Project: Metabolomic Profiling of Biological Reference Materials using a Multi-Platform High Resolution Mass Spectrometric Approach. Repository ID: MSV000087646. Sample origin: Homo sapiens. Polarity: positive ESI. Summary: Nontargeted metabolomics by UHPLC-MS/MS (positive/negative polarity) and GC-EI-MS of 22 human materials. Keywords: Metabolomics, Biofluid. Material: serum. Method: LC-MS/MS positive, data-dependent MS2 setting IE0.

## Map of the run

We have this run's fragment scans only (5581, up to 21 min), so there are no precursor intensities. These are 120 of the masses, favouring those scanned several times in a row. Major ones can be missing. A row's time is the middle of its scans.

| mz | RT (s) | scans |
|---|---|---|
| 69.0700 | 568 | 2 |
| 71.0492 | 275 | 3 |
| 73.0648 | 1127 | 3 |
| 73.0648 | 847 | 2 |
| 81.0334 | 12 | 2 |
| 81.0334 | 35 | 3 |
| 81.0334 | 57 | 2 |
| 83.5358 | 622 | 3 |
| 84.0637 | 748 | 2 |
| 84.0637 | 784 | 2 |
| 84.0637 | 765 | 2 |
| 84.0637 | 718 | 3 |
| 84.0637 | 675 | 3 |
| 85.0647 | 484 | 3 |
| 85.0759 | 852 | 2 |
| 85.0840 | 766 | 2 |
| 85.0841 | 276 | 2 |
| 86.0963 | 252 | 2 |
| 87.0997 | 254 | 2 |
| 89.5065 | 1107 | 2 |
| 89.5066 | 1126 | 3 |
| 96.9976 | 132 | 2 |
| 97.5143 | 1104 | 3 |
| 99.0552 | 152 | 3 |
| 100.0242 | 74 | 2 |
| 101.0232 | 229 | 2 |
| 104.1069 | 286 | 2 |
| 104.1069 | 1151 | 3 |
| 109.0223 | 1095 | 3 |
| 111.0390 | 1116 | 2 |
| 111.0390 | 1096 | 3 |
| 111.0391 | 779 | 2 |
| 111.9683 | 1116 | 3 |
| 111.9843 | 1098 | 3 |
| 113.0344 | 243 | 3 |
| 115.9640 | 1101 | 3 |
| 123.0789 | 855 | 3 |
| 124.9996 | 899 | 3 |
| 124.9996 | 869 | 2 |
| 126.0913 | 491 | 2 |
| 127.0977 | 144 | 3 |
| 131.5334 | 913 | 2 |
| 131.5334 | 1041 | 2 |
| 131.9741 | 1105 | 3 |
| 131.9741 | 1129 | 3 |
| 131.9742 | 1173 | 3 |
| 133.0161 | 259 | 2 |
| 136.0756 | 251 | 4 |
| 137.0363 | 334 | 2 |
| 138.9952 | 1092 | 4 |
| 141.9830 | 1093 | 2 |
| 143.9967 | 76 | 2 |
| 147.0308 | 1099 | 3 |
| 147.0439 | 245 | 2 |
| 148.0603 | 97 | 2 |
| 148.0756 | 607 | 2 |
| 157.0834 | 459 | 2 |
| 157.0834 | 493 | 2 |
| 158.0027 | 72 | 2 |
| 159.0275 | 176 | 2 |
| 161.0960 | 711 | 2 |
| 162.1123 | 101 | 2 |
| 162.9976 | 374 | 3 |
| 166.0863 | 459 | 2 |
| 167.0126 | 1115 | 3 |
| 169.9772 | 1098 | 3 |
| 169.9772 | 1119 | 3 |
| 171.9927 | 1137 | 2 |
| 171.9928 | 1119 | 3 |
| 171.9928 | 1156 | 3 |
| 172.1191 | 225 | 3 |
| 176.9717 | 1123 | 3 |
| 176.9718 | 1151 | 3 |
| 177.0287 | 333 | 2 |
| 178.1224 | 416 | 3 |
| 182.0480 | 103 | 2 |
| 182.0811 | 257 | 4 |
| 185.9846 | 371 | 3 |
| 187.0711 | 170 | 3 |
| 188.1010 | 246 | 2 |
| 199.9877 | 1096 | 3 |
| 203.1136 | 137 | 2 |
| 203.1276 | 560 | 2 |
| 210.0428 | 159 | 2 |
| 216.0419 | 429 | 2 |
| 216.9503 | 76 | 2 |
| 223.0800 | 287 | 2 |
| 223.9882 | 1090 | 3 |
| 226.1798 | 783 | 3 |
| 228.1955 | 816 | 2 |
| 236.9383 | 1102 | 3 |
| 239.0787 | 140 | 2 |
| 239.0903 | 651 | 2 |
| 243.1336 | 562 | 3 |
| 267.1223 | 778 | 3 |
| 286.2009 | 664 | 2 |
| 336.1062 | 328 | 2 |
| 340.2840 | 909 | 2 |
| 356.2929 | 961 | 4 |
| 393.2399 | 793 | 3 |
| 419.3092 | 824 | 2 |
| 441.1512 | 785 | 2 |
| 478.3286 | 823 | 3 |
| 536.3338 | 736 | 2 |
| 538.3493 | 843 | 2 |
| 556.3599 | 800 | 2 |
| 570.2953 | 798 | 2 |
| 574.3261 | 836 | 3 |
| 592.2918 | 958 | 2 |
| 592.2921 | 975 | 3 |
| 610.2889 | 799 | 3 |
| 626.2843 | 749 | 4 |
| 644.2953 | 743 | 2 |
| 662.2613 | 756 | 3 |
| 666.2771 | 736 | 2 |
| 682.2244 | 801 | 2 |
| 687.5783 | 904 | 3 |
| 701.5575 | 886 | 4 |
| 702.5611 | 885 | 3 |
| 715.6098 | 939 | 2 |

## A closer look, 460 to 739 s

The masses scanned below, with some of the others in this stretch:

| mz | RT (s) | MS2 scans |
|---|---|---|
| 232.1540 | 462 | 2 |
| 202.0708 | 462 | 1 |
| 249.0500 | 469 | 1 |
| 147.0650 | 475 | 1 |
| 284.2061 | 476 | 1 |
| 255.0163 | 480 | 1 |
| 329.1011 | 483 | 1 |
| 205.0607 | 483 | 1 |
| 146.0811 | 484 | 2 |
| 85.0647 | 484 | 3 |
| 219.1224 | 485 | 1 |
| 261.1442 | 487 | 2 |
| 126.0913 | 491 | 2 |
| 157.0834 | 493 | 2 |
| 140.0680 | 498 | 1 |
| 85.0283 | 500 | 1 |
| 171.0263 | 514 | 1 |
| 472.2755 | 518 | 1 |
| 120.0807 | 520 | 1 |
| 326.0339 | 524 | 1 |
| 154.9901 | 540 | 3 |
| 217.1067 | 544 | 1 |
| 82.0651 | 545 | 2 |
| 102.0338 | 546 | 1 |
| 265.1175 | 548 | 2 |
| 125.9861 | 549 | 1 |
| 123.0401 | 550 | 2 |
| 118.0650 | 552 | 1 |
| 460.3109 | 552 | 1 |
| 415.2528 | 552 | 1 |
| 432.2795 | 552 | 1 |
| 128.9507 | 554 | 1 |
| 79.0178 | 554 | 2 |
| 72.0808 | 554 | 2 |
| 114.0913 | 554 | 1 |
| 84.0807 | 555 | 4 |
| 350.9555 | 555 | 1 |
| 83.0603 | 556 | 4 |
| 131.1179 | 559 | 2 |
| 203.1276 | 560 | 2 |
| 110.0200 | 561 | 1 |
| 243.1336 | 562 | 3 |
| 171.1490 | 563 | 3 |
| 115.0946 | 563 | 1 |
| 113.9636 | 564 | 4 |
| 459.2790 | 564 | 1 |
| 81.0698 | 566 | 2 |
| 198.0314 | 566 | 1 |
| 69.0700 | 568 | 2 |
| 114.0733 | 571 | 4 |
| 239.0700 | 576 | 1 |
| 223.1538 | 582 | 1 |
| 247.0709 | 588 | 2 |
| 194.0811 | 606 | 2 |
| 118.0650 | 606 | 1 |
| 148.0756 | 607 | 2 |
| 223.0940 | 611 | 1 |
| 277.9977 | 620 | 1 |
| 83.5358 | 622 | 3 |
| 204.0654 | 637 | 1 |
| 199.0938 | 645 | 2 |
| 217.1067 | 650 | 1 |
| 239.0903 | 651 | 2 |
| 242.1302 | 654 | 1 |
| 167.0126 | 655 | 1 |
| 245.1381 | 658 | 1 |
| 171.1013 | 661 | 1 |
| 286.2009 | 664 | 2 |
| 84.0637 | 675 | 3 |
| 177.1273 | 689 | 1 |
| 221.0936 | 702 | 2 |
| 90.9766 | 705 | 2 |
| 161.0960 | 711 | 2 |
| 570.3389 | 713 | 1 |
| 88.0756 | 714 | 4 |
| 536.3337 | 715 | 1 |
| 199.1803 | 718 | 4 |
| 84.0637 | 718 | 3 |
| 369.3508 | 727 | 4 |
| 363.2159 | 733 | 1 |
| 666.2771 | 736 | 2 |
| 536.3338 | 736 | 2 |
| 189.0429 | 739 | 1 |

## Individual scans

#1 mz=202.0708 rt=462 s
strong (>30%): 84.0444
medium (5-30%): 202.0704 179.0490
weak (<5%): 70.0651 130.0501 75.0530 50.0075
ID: Ion C8H12NO5+, likely [M+H]+ of C8H11NO5; structure open. Class: Carboxylic acids and derivatives.
Assigned peaks: 70.0651 C4H8N+; 84.0444 C4H6NO+; 130.0501 C5H8NO3+; 202.0704 precursor

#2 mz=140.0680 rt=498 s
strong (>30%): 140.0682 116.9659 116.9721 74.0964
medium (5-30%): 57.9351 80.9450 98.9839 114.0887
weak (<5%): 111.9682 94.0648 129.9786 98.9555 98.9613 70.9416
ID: The ion is C5H11NNaO2+. Another ion of the same compound would help confirm this. Much of the strong signal is not assigned to this ion.

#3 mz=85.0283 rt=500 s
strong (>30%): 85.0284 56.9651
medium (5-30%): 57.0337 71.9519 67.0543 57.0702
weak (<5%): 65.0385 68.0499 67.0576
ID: Ion C4H5O2+, likely [M+H]+ of C4H4O2; structure open.

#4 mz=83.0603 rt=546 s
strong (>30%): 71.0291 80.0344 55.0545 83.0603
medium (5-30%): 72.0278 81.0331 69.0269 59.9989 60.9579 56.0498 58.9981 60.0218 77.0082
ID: Ion C4H7N2+, likely [M+H]+ of C4H6N2; structure open. Much of the strong signal is not assigned to this ion.

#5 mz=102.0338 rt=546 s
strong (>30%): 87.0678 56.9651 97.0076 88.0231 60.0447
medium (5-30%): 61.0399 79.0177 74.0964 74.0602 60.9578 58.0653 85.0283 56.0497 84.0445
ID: No confident match or formula.

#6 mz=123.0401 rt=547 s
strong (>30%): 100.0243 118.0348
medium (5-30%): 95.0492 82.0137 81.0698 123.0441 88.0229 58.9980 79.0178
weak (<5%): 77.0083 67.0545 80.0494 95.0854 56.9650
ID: Likely magnesium adduct ion: MgC4H7N2O+.

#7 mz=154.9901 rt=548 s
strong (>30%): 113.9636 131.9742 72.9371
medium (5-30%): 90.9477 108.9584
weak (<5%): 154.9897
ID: Reads as inorganic or metal-containing ion.

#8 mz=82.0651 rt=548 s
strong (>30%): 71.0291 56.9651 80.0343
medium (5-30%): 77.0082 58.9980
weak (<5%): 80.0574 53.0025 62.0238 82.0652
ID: The ion is C5H8N+. Another ion of the same compound would help confirm this. Much of the strong signal is not assigned to this ion.

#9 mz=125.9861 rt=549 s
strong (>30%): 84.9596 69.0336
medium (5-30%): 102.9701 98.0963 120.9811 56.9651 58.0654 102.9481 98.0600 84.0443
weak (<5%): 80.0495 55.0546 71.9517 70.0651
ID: Likely calcium adduct ion: CaC3H4NO2+.

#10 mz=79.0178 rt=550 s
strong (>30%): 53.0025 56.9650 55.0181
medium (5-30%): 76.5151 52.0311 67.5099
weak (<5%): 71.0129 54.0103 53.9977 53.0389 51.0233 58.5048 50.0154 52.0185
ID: The ion is C5H3O+. Another ion of the same compound would help confirm this.

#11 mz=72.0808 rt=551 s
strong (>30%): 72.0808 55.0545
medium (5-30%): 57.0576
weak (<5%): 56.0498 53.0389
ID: Ion C4H10N+, likely [M+H]+ of C4H9N; structure open.
Assigned peaks: 55.0545 C4H7+; 72.0808 precursor
Structure candidates, most likely first: Pyrrolidine, C1CCNC1 as [M+H]+ (38%); 1-amino-2-methylpropan-2-ol, CC(C)(O)CN as [M+H-H2O]+ (5%); none of these (57%)

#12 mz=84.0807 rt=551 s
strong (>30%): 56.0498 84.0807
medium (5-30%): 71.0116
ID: Ion C5H10N+, likely [M+H]+ of C5H9N; structure open. This scan alone may not settle the call.
Assigned peaks: 56.0498 C3H6N+; 84.0807 precursor
Structure candidates for C5H9N [M+H]+, most likely first: Pentanenitrile, CCCCC#N (29%); 2-Methylbutyronitrile, CCC(C)C#N (5%); 1-methyl-1-azaspiro[2.2]pentane, CN1CC12CC2 (3%); none of these (63%)

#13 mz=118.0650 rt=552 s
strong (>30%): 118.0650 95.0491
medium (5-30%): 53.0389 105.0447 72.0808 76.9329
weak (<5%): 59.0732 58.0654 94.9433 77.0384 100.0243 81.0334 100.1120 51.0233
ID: The ion is C8H8N+.

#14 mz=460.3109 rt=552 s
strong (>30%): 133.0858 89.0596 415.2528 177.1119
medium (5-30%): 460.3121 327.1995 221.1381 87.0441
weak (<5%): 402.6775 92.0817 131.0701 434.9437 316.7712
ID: [M+NH4]+ of C20H42O10; best candidate, uncertain: PEG-10EO, CCOCCOCCOCCOCCOCCOCCOCCOCCOCCO. Class: Organooxygen compounds.
Assigned peaks: 87.0441 C4H7O2+; 89.0596 C4H9O2+; 133.0858 C6H13O3+; 177.1119 C8H17O4+; 221.1381 C10H21O5+; 415.2528 C18H39O10+; 460.3121 precursor
Structure candidates for C20H42O10 [M+NH4]+, most likely first: PEG-10EO, CCOCCOCCOCCOCCOCCOCCOCCOCCOCCO (54%); none of these (46%)

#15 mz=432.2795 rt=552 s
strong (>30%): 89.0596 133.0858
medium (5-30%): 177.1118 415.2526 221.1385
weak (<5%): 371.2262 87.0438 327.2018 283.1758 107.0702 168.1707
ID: [M+NH4]+ of C18H38O10, probably Nonaethylene glycol, OCCOCCOCCOCCOCCOCCOCCOCCOCCO. Class: Organooxygen compounds.
Assigned peaks: 89.0596 C4H9O2+ (*CCOCCO); 133.0858 C6H13O3+ (*CCOCCOCCO); 177.1118 C8H17O4+ (*CCOCCOCCOCCO); 221.1385 C10H21O5+ (*CCOCCOCCOCCOCCO); 371.2262 C16H35O9+ (*OCCOCCOCCOCCOCCOCCOCCOCCO); 415.2526 C18H39O10+
Structure candidates for C18H38O10 [M+NH4]+, most likely first: Nonaethylene glycol, OCCOCCOCCOCCOCCOCCOCCOCCOCCO (88%); none of these (12%)

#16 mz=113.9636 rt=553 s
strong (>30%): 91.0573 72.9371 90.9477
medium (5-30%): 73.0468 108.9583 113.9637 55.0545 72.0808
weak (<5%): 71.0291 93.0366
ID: Likely iron adduct ion: FeC2H4NO+.

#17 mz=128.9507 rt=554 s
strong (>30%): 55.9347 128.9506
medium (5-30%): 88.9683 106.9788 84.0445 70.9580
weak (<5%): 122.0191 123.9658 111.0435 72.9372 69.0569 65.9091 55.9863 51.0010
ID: Reads as inorganic or metal-containing ion.

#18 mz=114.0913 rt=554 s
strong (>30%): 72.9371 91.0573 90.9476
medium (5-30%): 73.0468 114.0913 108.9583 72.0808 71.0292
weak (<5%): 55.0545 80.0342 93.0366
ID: The ion is C6H12NO+. This scan alone may not settle the call. Much of the strong signal is not assigned to this ion.

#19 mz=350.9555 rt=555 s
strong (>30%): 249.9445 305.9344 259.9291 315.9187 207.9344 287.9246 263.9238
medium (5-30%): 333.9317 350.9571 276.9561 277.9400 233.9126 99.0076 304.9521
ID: Reads as inorganic or metal-containing ion.

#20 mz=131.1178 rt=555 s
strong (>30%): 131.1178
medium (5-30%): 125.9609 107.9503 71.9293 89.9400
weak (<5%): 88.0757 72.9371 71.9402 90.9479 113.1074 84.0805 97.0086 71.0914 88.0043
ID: The ion is C6H15N2O+.

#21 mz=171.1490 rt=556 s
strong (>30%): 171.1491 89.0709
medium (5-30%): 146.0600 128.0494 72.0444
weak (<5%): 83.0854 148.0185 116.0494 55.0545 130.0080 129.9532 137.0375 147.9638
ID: [M+H]+ of C9H18N2O; a weak lead is 3-Cyclohexyl-1,1-dimethylurea, CN(C)C(=O)NC1CCCCC1 or something close to it.
Assigned peaks: 72.0444 C3H6NO+; 83.0854 C6H11+; 89.0709 C3H9N2O+; 171.1491 precursor
Structure candidates for C9H18N2O [M+H]+, most likely first: 3-Cyclohexyl-1,1-dimethylurea, CN(C)C(=O)NC1CCCCC1 (47%); none of these (53%)

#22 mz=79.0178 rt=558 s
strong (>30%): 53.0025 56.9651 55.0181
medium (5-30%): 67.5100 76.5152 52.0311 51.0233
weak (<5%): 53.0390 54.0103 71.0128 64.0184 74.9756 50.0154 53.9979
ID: The ion is C5H3O+. Another ion of the same compound would help confirm this.

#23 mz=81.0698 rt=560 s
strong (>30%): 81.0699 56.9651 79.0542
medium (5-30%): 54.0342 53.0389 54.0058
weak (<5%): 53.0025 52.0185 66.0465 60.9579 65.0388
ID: The ion is C6H9+. Possibly formed in the source.

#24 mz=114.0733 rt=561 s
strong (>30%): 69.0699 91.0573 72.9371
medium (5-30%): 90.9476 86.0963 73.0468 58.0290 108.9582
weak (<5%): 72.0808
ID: No annotation.

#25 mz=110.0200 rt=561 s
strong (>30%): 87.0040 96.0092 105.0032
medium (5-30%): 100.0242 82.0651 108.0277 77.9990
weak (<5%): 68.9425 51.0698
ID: Reads as inorganic or metal-containing ion.

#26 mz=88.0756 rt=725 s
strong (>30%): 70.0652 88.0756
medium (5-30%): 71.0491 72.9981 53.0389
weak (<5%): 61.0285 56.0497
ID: The ion is C4H10NO+. Possibly formed in the source.
Assigned peaks: 53.0389 C4H5+; 70.0652 C4H8N+; 71.0491 C4H7O+; 88.0756 precursor

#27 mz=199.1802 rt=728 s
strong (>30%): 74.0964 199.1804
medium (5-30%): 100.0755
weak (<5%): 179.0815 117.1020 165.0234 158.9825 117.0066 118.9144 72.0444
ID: Ion C11H23N2O+, likely [M+H]+ of C11H22N2O; structure open. Class: Organic carbonic acids and derivatives.
Assigned peaks: 74.0964 C4H12N+; 100.0755 C5H10NO+; 199.1804 precursor
Structure candidates for C11H22N2O [M+H]+, most likely first: 3-cyclohexyl-1,1-diethylurea, CCN(CC)C(=O)NC1CCCCC1 (20%); none of these (80%)

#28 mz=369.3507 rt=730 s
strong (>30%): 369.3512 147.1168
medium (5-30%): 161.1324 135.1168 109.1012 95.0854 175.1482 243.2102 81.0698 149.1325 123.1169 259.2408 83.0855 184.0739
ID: The ion is C27H45+. Class: Steroids and steroid derivatives.
Assigned peaks: 81.0698 C6H9+; 83.0855 C6H11+; 95.0854 C7H11+; 109.1012 C8H13+; 123.1169 C9H15+; 135.1168 C10H15+; 147.1168 C11H15+; 149.1325 C11H17+; 161.1324 C12H17+; 175.1482 C13H19+; 243.2102 C18H27+; 369.3512 precursor

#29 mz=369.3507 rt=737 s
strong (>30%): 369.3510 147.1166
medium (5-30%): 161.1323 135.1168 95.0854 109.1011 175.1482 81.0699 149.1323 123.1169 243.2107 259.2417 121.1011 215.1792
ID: The ion is C27H45+. Class: Steroids and steroid derivatives.
Assigned peaks: 81.0699 C6H9+; 95.0854 C7H11+; 109.1011 C8H13+; 121.1011 C9H13+; 123.1169 C9H15+; 135.1168 C10H15+; 147.1166 C11H15+; 149.1323 C11H17+; 161.1323 C12H17+; 175.1482 C13H19+; 215.1792 C16H23+; 243.2107 C18H27+; 259.2417 C19H31+; 369.3510 precursor

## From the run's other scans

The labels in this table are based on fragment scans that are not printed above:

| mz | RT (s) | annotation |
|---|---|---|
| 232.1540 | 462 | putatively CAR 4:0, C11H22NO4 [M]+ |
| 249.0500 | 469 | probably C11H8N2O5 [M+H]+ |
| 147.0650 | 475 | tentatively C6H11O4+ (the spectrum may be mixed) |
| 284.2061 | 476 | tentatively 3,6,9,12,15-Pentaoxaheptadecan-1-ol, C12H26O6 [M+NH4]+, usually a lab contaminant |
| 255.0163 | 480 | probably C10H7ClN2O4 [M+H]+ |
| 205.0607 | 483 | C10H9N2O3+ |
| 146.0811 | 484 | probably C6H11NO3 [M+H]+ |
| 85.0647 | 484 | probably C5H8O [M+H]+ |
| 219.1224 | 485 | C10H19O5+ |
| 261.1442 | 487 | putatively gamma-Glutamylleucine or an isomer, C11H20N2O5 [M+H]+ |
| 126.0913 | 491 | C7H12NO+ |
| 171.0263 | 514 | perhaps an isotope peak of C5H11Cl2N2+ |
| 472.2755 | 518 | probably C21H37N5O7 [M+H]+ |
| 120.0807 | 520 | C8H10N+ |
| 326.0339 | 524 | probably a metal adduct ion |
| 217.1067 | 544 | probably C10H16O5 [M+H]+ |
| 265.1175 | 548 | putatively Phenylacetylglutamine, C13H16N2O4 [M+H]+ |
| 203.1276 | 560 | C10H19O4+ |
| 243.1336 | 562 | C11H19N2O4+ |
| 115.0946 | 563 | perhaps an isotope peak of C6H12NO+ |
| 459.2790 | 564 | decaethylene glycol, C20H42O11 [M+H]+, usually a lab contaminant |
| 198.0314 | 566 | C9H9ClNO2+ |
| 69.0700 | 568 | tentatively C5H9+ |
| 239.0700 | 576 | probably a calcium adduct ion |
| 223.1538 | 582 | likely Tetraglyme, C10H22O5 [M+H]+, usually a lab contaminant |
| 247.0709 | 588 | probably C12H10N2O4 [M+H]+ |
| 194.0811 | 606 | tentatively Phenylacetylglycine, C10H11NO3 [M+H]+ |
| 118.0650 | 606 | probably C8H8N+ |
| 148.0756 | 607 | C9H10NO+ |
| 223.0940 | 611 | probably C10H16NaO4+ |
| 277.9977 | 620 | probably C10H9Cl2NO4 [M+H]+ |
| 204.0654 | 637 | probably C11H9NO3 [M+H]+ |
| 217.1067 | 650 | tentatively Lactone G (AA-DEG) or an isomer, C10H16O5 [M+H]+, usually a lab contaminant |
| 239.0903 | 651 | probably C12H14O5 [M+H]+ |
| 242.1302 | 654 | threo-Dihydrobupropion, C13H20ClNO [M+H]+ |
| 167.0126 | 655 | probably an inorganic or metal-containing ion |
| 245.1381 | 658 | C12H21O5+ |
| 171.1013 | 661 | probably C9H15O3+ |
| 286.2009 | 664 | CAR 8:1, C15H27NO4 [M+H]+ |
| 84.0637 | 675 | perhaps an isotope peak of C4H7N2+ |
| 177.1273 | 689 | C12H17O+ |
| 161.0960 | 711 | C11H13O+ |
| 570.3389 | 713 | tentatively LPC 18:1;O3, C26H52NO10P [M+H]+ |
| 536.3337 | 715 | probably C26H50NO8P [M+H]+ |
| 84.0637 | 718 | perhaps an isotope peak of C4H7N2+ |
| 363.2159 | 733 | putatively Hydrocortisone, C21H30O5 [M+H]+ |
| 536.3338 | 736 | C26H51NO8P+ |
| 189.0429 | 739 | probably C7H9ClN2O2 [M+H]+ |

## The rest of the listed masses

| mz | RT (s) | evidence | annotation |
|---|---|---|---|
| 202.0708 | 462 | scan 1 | probably C8H11NO5 [M+H]+ |
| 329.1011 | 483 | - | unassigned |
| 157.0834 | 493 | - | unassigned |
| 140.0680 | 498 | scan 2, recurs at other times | probably C5H11NNaO2+ (the spectrum may be mixed) (perhaps background, or a peak's tail) |
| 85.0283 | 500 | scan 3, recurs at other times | probably C4H4O2 [M+H]+ (perhaps background, or a peak's tail) |
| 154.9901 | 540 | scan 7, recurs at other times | probably an inorganic or metal-containing ion (perhaps background, or a peak's tail) |
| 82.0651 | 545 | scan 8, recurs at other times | probably C5H8N+ (the spectrum may be mixed) (perhaps background, or a peak's tail) |
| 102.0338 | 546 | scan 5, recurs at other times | unassigned (perhaps background, or a peak's tail) |
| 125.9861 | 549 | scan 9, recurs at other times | probably a calcium adduct ion (perhaps background, or a peak's tail) |
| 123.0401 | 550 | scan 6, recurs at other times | probably a magnesium adduct ion (perhaps background, or a peak's tail) |
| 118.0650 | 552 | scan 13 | probably C8H8N+ |
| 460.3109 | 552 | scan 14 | tentatively PEG-10EO, C20H42O10 [M+NH4]+, usually a lab contaminant |
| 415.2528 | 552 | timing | probably [M+H]+ of the molecule that gives 432.2795 (likely Nonaethylene glycol), usually a lab contaminant |
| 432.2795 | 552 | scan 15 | likely Nonaethylene glycol, C18H38O10 [M+NH4]+, usually a lab contaminant |
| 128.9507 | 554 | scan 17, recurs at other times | probably an inorganic or metal-containing ion (perhaps background, or a peak's tail) |
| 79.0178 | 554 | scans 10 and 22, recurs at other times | probably C5H3O+ (perhaps background, or a peak's tail) |
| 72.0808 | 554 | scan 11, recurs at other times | probably C4H9N [M+H]+ (perhaps background, or a peak's tail) |
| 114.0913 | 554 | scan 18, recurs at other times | probably C6H12NO+ (the spectrum may be mixed) (perhaps background, or a peak's tail) |
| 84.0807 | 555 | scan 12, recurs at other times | probably C5H9N [M+H]+ (perhaps background, or a peak's tail) |
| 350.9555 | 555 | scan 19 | probably an inorganic or metal-containing ion |
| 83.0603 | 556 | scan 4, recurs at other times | probably C4H6N2 [M+H]+ (the spectrum may be mixed) (perhaps background, or a peak's tail) |
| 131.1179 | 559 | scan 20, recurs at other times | probably C6H15N2O+ (perhaps background, or a peak's tail) |
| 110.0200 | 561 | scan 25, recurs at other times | probably an inorganic or metal-containing ion (perhaps background, or a peak's tail) |
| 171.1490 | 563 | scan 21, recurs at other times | tentatively 3-Cyclohexyl-1,1-dimethylurea or an isomer, C9H18N2O [M+H]+ (perhaps background, or a peak's tail) |
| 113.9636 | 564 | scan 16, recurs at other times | probably an iron adduct ion (perhaps background, or a peak's tail) |
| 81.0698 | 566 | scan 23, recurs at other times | probably C6H9+ (perhaps background, or a peak's tail) |
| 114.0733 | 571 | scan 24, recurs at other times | unassigned (perhaps background, or a peak's tail) |
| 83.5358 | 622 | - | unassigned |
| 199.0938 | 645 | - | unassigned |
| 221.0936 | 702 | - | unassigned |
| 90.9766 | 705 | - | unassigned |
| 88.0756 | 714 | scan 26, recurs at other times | C4H10NO+ (perhaps background, or a peak's tail) |
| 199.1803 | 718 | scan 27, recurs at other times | probably C11H22N2O [M+H]+ (perhaps background, or a peak's tail) |
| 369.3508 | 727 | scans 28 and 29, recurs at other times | C27H45+ (perhaps background, or a peak's tail) |
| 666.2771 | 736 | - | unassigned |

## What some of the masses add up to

- At 552 s, 2 masses probably come from one molecule, likely Nonaethylene glycol (C18H38O10), usually a lab contaminant: 432.2795 [M+NH4]+ and 415.2528 [M+H]+.